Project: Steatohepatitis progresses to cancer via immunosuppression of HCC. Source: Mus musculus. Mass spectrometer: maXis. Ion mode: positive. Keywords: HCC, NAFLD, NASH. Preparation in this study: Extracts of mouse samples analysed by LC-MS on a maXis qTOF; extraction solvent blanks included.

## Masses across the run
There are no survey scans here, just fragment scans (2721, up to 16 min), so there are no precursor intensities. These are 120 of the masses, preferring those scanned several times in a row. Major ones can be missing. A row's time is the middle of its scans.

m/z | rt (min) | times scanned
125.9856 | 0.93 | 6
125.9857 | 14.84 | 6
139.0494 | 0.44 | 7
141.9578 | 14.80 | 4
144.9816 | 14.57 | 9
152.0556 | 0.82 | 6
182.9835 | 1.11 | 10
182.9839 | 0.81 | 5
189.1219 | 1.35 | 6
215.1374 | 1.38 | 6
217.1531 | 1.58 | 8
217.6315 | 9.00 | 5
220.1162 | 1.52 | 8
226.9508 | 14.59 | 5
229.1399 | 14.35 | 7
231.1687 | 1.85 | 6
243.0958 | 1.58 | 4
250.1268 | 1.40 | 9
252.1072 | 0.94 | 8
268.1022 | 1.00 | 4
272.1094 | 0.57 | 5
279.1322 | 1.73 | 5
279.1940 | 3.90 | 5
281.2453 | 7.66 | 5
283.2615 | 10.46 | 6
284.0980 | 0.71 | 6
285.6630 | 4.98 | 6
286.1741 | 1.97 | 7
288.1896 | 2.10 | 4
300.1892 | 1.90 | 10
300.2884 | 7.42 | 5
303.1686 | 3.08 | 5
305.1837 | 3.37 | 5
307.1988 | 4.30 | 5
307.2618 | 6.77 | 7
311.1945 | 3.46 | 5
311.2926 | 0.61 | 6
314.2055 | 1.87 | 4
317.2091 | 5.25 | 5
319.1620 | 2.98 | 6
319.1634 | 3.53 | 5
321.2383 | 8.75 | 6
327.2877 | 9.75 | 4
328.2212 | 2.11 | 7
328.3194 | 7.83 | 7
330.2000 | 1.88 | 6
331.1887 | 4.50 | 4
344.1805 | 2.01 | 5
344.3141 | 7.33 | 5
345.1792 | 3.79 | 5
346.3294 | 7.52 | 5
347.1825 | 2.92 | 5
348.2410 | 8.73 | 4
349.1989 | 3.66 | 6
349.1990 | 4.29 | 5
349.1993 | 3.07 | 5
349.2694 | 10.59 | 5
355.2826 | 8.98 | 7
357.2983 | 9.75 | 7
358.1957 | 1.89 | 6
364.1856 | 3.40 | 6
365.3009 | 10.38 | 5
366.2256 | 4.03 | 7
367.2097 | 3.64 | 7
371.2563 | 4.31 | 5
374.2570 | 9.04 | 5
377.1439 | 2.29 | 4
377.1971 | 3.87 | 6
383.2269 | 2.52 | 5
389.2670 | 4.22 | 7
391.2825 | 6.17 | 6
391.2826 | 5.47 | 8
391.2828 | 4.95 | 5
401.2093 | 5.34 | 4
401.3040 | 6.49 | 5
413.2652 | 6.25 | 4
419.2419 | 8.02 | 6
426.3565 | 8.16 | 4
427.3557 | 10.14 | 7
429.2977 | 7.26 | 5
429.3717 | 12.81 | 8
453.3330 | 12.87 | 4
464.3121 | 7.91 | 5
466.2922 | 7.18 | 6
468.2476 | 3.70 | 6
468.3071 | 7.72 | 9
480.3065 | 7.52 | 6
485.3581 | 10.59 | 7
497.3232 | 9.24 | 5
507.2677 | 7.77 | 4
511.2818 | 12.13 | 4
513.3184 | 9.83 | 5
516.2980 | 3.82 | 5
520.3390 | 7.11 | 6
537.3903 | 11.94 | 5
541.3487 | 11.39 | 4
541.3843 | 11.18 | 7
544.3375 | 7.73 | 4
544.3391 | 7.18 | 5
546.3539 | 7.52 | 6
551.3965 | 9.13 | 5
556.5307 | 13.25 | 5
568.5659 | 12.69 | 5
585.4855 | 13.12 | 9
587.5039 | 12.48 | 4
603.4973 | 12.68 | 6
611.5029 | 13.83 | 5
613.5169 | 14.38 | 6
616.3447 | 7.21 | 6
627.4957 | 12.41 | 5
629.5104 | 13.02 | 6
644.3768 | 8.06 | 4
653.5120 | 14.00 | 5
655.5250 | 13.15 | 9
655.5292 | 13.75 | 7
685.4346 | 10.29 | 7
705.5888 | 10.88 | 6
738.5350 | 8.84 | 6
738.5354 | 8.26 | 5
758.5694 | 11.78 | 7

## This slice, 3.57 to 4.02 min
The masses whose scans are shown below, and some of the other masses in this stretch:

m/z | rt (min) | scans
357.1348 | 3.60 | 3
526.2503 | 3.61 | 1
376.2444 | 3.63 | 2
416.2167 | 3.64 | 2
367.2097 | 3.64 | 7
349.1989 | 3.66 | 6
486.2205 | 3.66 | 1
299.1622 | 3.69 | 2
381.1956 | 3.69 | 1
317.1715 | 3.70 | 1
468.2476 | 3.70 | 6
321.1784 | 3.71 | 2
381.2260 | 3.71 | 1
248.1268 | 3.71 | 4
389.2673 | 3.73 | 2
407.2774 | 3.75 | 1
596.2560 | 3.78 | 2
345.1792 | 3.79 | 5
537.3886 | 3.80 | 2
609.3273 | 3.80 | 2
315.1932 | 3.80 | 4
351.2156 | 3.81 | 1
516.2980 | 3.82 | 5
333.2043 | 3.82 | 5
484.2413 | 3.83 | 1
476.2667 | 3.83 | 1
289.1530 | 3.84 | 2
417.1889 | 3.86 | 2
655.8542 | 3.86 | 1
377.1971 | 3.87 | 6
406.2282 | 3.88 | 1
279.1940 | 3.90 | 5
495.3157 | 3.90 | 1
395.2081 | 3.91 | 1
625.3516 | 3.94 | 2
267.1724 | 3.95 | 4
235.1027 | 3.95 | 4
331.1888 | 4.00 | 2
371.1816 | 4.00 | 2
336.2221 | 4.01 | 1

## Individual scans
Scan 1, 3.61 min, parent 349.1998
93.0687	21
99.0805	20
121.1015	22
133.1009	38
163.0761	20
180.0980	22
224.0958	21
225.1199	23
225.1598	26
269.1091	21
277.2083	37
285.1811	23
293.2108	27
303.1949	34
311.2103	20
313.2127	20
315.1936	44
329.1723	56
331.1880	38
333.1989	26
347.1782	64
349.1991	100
Ion C20H29O5+, likely [M+H]+ of C20H28O5; structure open.

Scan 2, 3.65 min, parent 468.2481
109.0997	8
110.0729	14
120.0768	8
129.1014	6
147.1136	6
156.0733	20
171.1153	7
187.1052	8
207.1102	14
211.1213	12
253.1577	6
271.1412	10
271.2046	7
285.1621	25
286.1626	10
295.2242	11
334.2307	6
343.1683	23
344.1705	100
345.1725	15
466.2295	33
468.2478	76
Formula candidates: C26H34N3O5+ 0.28.

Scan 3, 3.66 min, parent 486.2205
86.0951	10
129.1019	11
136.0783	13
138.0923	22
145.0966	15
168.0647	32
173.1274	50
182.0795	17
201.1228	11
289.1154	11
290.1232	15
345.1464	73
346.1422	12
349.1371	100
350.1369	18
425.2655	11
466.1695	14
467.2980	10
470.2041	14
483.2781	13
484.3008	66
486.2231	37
Low-mass fragments fit 138.0923 C8H12NO+, 86.0951 C5H12N+.

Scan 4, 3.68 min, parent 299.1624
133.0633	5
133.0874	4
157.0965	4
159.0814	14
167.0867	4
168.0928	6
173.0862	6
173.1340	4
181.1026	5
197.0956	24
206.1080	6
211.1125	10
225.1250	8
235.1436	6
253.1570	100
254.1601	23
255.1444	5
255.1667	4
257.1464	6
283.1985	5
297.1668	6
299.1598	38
Ion formula C19H23O3+; adduct and structure open.
Peaks:
  299.1598: precursor
  253.1570: C18H21O+ loss of CH2O2
  225.1250: C16H17O+ loss of C3H6O2
  211.1125: C15H15O+ loss of C4H8O2
  197.0956: C14H13O+ loss of C5H10O2
  159.0814: C11H11O+ loss of C8H12O2
  133.0633: C9H9O+ loss of C10H14O2
Possible structures for C19H22O3 [M+H]+ (probability):
  Doisynoestrol, CCC1c2ccc3cc(OC)ccc3c2CCC1(C)C(=O)O 20%
  CC(C)c1ccc2c(c1)C(=O)CC1C3(C)CCCC21OC3=O 3%
  none of these 77%

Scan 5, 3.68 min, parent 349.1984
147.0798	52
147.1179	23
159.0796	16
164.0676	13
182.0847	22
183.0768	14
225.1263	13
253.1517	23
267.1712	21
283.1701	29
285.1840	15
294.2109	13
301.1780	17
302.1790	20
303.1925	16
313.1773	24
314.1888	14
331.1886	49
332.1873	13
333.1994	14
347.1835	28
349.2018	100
Ion formula C20H29O5+; adduct and structure open.
Peaks:
  349.2018: precursor
  331.1886: C20H27O4+ loss of H2O
  313.1773: C20H25O3+ loss of 2 H2O
  303.1925: C19H27O3+ loss of CH2O2
  301.1780: C19H25O3+ loss of CH4O2
  285.1840: C19H25O2+ loss of CH2O2 + H2O
  283.1701: C19H23O2+
  267.1712: C19H23O+
  159.0796: C11H11O+ loss of C9H18O4
  147.1179: C11H15+
  147.0798: C10H11O+

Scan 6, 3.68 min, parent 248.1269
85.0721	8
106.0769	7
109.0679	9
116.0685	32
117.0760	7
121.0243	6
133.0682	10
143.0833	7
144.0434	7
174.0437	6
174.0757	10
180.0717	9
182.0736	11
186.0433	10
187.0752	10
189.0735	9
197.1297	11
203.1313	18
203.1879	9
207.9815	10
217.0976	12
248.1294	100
Ion formula C14H18NO3+; adduct and structure open. A better scan would help confirm this.

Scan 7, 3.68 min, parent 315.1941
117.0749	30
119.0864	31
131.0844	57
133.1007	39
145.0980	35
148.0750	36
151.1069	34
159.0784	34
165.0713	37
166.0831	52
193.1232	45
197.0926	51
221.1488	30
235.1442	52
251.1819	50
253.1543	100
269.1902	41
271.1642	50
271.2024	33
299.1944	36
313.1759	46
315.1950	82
Tentative composition C20H27O3+. Much of the strong signal is not assigned to this ion.

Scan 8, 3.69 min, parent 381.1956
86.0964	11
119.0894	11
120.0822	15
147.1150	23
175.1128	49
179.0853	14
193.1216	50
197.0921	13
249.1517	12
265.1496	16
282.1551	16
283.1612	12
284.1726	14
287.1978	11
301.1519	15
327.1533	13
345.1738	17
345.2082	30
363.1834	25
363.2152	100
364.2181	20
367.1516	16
Neutral losses: H2O to 363.1834, 2 H2O to 345.1738, C5H8O4 to 249.1517. Low-mass fragments fit 86.0964 C5H12N+.

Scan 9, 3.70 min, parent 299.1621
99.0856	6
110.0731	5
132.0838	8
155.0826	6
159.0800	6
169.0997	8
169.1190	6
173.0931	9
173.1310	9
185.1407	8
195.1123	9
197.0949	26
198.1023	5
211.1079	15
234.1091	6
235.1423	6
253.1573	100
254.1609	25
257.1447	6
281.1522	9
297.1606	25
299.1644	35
Ion C19H23O3+, likely [M+H]+ of C19H22O3; structure open.
Peaks:
  281.1522: C19H21O2+ loss of H2O
  253.1573: C18H21O+ loss of CH2O2
  197.0949: C14H13O+ loss of C5H10O2
  173.1310: C13H17+ loss of C6H6O3
  169.0997: C13H13+ loss of C6H10O3
  159.0800: C11H11O+ loss of C8H12O2
Possible structures for C19H22O3 [M+H]+ (probability):
  Doisynoestrol, CCC1c2ccc3cc(OC)ccc3c2CCC1(C)C(=O)O 38%
  none of these 62%

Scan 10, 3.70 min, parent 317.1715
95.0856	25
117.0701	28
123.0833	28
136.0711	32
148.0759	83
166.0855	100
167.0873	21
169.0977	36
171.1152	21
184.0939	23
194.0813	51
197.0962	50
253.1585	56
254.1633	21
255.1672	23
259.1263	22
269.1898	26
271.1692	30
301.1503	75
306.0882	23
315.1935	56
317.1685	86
Neutral losses: C6H10O4 to 171.1152. Low-mass fragments fit 95.0856 C7H11+.

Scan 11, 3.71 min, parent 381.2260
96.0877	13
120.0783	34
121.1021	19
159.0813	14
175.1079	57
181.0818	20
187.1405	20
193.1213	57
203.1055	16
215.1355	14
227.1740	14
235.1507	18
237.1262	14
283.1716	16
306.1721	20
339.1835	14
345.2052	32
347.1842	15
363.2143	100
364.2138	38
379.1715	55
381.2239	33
Tentative composition C21H33O6+. A better scan would help confirm this.

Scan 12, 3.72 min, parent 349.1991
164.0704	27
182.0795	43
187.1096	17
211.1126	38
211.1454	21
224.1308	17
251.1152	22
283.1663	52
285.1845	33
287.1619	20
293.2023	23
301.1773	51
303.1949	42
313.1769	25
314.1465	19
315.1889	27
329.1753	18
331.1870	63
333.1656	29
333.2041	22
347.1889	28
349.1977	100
Ion formula C20H29O5+; adduct and structure open.
Peaks:
  349.1977: precursor
  333.1656: C19H25O5+ loss of CH4
  331.1870: C20H27O4+ loss of H2O
  313.1769: C20H25O3+ loss of 2 H2O
  303.1949: C19H27O3+ loss of CH2O2
  301.1773: C19H25O3+ loss of CH4O2
  287.1619: C18H23O3+ loss of C2H6O2
  285.1845: C19H25O2+ loss of CH2O2 + H2O
  283.1663: C19H23O2+
  211.1454: C16H19+ loss of C4H10O5
  187.1096: C13H15O+ loss of C7H14O4

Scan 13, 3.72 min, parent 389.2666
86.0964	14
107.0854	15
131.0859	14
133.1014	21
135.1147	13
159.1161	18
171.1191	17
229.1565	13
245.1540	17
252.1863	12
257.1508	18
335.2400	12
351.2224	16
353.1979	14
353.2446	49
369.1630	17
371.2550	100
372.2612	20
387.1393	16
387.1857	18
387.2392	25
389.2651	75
Neutral losses: H2O to 371.2550, 2 H2O to 353.2446. Low-mass fragments fit 86.0964 C5H12N+.

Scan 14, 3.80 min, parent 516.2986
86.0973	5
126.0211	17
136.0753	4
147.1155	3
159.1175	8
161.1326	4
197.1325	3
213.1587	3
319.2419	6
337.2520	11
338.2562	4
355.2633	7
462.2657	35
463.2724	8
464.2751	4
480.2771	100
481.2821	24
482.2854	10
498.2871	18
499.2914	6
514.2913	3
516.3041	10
Tentative: taurohyocholic acid (C26H45NO7S, [M+H]+), CC(CCC(=O)NCCS(=O)(=O)O)C1CCC2C3C(O)C(O)C4CC(O)CCC4(C)C3CCC12C, or a close isomer. Class: Steroids and steroid derivatives.
Peaks:
  498.2871: C26H44NO6S+ loss of H2O
  480.2771: C26H42NO5S+ loss of 2 H2O
  463.2724: C23H43O7S+ loss of C3H3N
  462.2657: C26H40NO4S+ loss of 3 H2O
  126.0211: C2H8NO3S+

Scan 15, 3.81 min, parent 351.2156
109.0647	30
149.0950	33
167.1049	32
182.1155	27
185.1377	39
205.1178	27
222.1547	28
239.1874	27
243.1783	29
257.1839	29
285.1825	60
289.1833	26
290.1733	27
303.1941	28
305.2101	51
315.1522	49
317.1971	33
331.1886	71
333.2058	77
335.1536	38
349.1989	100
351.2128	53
Ion formula C20H31O5+; adduct and structure open.

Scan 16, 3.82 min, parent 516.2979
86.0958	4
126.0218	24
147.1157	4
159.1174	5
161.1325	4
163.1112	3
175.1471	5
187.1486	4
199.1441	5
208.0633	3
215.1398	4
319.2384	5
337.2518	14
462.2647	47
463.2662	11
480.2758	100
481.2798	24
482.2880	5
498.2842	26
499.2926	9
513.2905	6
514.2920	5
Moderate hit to taurohyocholic acid, CC(CCC(=O)NCCS(=O)(=O)O)C1CCC2C3C(O)C(O)C4CC(O)CCC4(C)C3CCC12C; C26H45NO7S as [M+H]+. The formula is firmer than the structure.
Peaks:
  498.2842: C26H44NO6S+ loss of H2O
  480.2758: C26H42NO5S+ loss of 2 H2O
  462.2647: C26H40NO4S+ loss of 3 H2O
  319.2384: C24H31+
  126.0218: C2H8NO3S+

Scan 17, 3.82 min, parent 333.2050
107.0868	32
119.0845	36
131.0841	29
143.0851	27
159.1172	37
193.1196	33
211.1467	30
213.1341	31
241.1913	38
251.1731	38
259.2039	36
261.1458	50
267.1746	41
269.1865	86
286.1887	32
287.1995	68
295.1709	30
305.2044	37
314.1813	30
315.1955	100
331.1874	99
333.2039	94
Ion formula C20H29O4+; adduct and structure open.
Peaks:
  333.2039: precursor
  315.1955: C20H27O3+ loss of H2O
  287.1995: C19H27O2+ loss of CH2O2
  269.1865: C19H25O+ loss of CH2O2 + H2O
  267.1746: C19H23O+
  261.1458: C16H21O3+ loss of C4H8O
  259.2039: C18H27O+ loss of C2H2O3
  241.1913: C18H25+ loss of C2H4O4
  211.1467: C16H19+ loss of C4H10O4
  193.1196: C12H17O2+ loss of C8H12O2
  159.1172: C12H15+ loss of C8H14O4
  143.0851: C11H11+ loss of C9H18O4
  131.0841: C10H11+
  119.0845: C9H11+
  107.0868: C8H11+

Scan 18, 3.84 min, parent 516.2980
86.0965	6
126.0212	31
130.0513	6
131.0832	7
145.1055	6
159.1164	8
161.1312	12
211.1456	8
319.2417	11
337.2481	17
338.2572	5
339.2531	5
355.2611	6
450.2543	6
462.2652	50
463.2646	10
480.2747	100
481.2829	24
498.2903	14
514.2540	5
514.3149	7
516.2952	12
Formula C26H45NO7S, ion [M+H]+. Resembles taurohyocholic acid (CC(CCC(=O)NCCS(=O)(=O)O)C1CCC2C3C(O)C(O)C4CC(O)CCC4(C)C3CCC12C) but not peak for peak; possibly an isomer. Class: Lipids and lipid-like molecules > Steroids and steroid derivatives.
Peaks:
  516.2952: precursor
  498.2903: C26H44NO6S+ loss of H2O
  480.2747: C26H42NO5S+ loss of 2 H2O
  462.2652: C26H40NO4S+ loss of 3 H2O
  337.2481: C24H33O+
  126.0212: C2H8NO3S+

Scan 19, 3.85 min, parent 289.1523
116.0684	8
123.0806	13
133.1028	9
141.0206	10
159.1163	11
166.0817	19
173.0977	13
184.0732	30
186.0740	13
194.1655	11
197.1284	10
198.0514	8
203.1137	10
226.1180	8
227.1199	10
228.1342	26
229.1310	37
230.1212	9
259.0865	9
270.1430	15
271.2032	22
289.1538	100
Neutral losses: C2H4O2 to 229.1310. Low-mass fragments fit 116.0684 C5H10NO2+.

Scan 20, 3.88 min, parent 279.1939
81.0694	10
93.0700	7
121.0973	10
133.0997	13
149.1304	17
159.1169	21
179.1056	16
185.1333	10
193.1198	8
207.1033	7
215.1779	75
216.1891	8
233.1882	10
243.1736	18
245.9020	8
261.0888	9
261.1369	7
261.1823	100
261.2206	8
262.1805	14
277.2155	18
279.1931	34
Ion formula C17H27O3+; adduct and structure open.
Peaks:
  279.1931: precursor
  261.1823: C17H25O2+ loss of H2O
  243.1736: C17H23O+ loss of 2 H2O
  233.1882: C16H25O+ loss of CH2O2
  215.1779: C16H23+ loss of CH2O2 + H2O
  193.1198: C12H17O2+ loss of C5H10O
  185.1333: C14H17+
  179.1056: C11H15O2+ loss of C6H12O
  159.1169: C12H15+ loss of C5H12O3
  149.1304: C11H17+ loss of C6H10O3
  133.0997: C10H13+ loss of C7H14O3
  93.0700: C7H9+ loss of C10H18O3
  81.0694: C6H9+ loss of C11H18O3

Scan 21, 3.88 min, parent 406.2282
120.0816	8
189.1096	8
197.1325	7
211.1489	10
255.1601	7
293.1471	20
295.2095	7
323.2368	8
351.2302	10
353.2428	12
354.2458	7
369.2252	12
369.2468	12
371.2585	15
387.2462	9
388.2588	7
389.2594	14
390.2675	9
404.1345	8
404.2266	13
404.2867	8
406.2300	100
Tentative composition C21H32N3O5+. A better scan would help confirm this.

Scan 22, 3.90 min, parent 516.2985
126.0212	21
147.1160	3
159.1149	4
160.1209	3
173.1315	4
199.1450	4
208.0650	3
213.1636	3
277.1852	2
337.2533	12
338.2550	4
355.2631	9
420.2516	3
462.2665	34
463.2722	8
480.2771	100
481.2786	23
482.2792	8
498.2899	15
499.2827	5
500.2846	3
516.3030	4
Level 2: taurohyocholic acid | C26H45NO7S | [M+H]+ | CC(CCC(=O)NCCS(=O)(=O)O)C1CCC2C3C(O)C(O)C4CC(O)CCC4(C)C3CCC12C.
Peaks:
  498.2899: C26H44NO6S+ loss of H2O
  480.2771: C26H42NO5S+ loss of 2 H2O
  462.2665: C26H40NO4S+ loss of 3 H2O
  126.0212: C2H8NO3S+

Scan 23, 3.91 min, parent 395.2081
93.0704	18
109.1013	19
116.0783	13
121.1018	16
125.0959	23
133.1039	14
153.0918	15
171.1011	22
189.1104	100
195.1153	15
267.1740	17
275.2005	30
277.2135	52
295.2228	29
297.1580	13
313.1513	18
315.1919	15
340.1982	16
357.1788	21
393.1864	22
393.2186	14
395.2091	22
Low-mass fragments fit 121.1018 C9H13+, 109.1013 C8H13+, 93.0704 C7H9+. Formula candidates: C21H31O7+ 0.08.

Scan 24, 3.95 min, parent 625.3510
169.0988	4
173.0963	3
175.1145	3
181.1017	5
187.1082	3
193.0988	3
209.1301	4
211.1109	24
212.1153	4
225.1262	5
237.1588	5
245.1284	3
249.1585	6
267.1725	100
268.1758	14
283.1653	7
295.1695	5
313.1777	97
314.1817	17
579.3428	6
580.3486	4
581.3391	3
Tentative composition C40H49O6+.
Peaks:
  579.3428: C39H47O4+ loss of CH2O2
  313.1777: C20H25O3+
  295.1695: C20H23O2+
  283.1653: C19H23O2+
  267.1725: C19H23O+
  225.1262: C16H17O+
  211.1109: C15H15O+
  209.1301: C16H17+
  181.1017: C14H13+
  169.0988: C13H13+

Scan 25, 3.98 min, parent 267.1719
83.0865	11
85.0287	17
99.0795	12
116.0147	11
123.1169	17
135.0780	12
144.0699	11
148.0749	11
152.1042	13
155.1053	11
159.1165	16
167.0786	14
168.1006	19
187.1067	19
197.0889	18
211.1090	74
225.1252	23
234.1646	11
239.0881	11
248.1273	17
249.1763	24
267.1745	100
Tentative composition C19H23O+. A better scan would help confirm this.

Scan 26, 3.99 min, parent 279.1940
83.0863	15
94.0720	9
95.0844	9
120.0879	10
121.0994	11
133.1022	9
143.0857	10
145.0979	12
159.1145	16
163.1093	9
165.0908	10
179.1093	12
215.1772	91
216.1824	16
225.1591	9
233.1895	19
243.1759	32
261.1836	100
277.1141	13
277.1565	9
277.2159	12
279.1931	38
Ion formula C17H27O3+; adduct and structure open.
Peaks:
  279.1931: precursor
  261.1836: C17H25O2+ loss of H2O
  243.1759: C17H23O+ loss of 2 H2O
  233.1895: C16H25O+ loss of CH2O2
  215.1772: C16H23+ loss of CH2O2 + H2O
  165.0908: C10H13O2+ loss of C7H14O
  163.1093: C11H15O+ loss of C6H12O2
  159.1145: C12H15+ loss of C5H12O3
  143.0857: C11H11+
  133.1022: C10H13+ loss of C7H14O3
  121.0994: C9H13+ loss of C8H14O3
  95.0844: C7H11+ loss of C10H16O3
  83.0863: C6H11+ loss of C11H16O3

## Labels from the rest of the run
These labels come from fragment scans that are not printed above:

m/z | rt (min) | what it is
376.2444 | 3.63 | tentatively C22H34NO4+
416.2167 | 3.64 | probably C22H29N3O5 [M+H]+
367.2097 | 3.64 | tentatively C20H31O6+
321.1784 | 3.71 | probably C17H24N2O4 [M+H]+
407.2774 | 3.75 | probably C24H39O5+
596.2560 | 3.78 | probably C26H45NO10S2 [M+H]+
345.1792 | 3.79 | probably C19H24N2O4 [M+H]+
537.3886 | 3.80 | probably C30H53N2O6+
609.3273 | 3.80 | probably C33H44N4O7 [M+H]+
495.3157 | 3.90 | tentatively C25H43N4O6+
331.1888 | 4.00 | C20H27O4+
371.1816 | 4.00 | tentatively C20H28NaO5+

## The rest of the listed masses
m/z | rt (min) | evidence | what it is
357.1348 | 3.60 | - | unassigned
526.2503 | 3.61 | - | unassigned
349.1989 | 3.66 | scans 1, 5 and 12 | probably C20H28O5 [M+H]+
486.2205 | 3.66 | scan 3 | unassigned
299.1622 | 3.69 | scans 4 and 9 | probably C19H22O3 [M+H]+
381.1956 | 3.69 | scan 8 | unassigned
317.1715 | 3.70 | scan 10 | unassigned
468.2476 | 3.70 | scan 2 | unassigned
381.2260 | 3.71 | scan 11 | tentatively C21H33O6+
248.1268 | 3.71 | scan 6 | probably C14H18NO3+
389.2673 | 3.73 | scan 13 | unassigned
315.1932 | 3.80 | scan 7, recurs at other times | tentatively C20H27O3+ (the spectrum may be mixed) (perhaps background, or a peak's tail)
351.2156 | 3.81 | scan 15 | probably C20H31O5+
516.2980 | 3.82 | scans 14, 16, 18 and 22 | putatively taurohyocholic acid, C26H45NO7S [M+H]+
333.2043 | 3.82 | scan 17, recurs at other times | C20H29O4+ (perhaps background, or a peak's tail)
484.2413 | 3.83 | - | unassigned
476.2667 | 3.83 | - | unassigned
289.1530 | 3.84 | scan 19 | unassigned
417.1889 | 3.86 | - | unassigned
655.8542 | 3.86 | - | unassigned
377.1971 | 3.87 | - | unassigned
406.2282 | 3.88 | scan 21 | tentatively C21H32N3O5+
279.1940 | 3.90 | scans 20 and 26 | C17H27O3+
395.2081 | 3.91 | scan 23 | unassigned
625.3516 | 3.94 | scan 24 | tentatively C40H49O6+
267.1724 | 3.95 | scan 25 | tentatively C19H23O+
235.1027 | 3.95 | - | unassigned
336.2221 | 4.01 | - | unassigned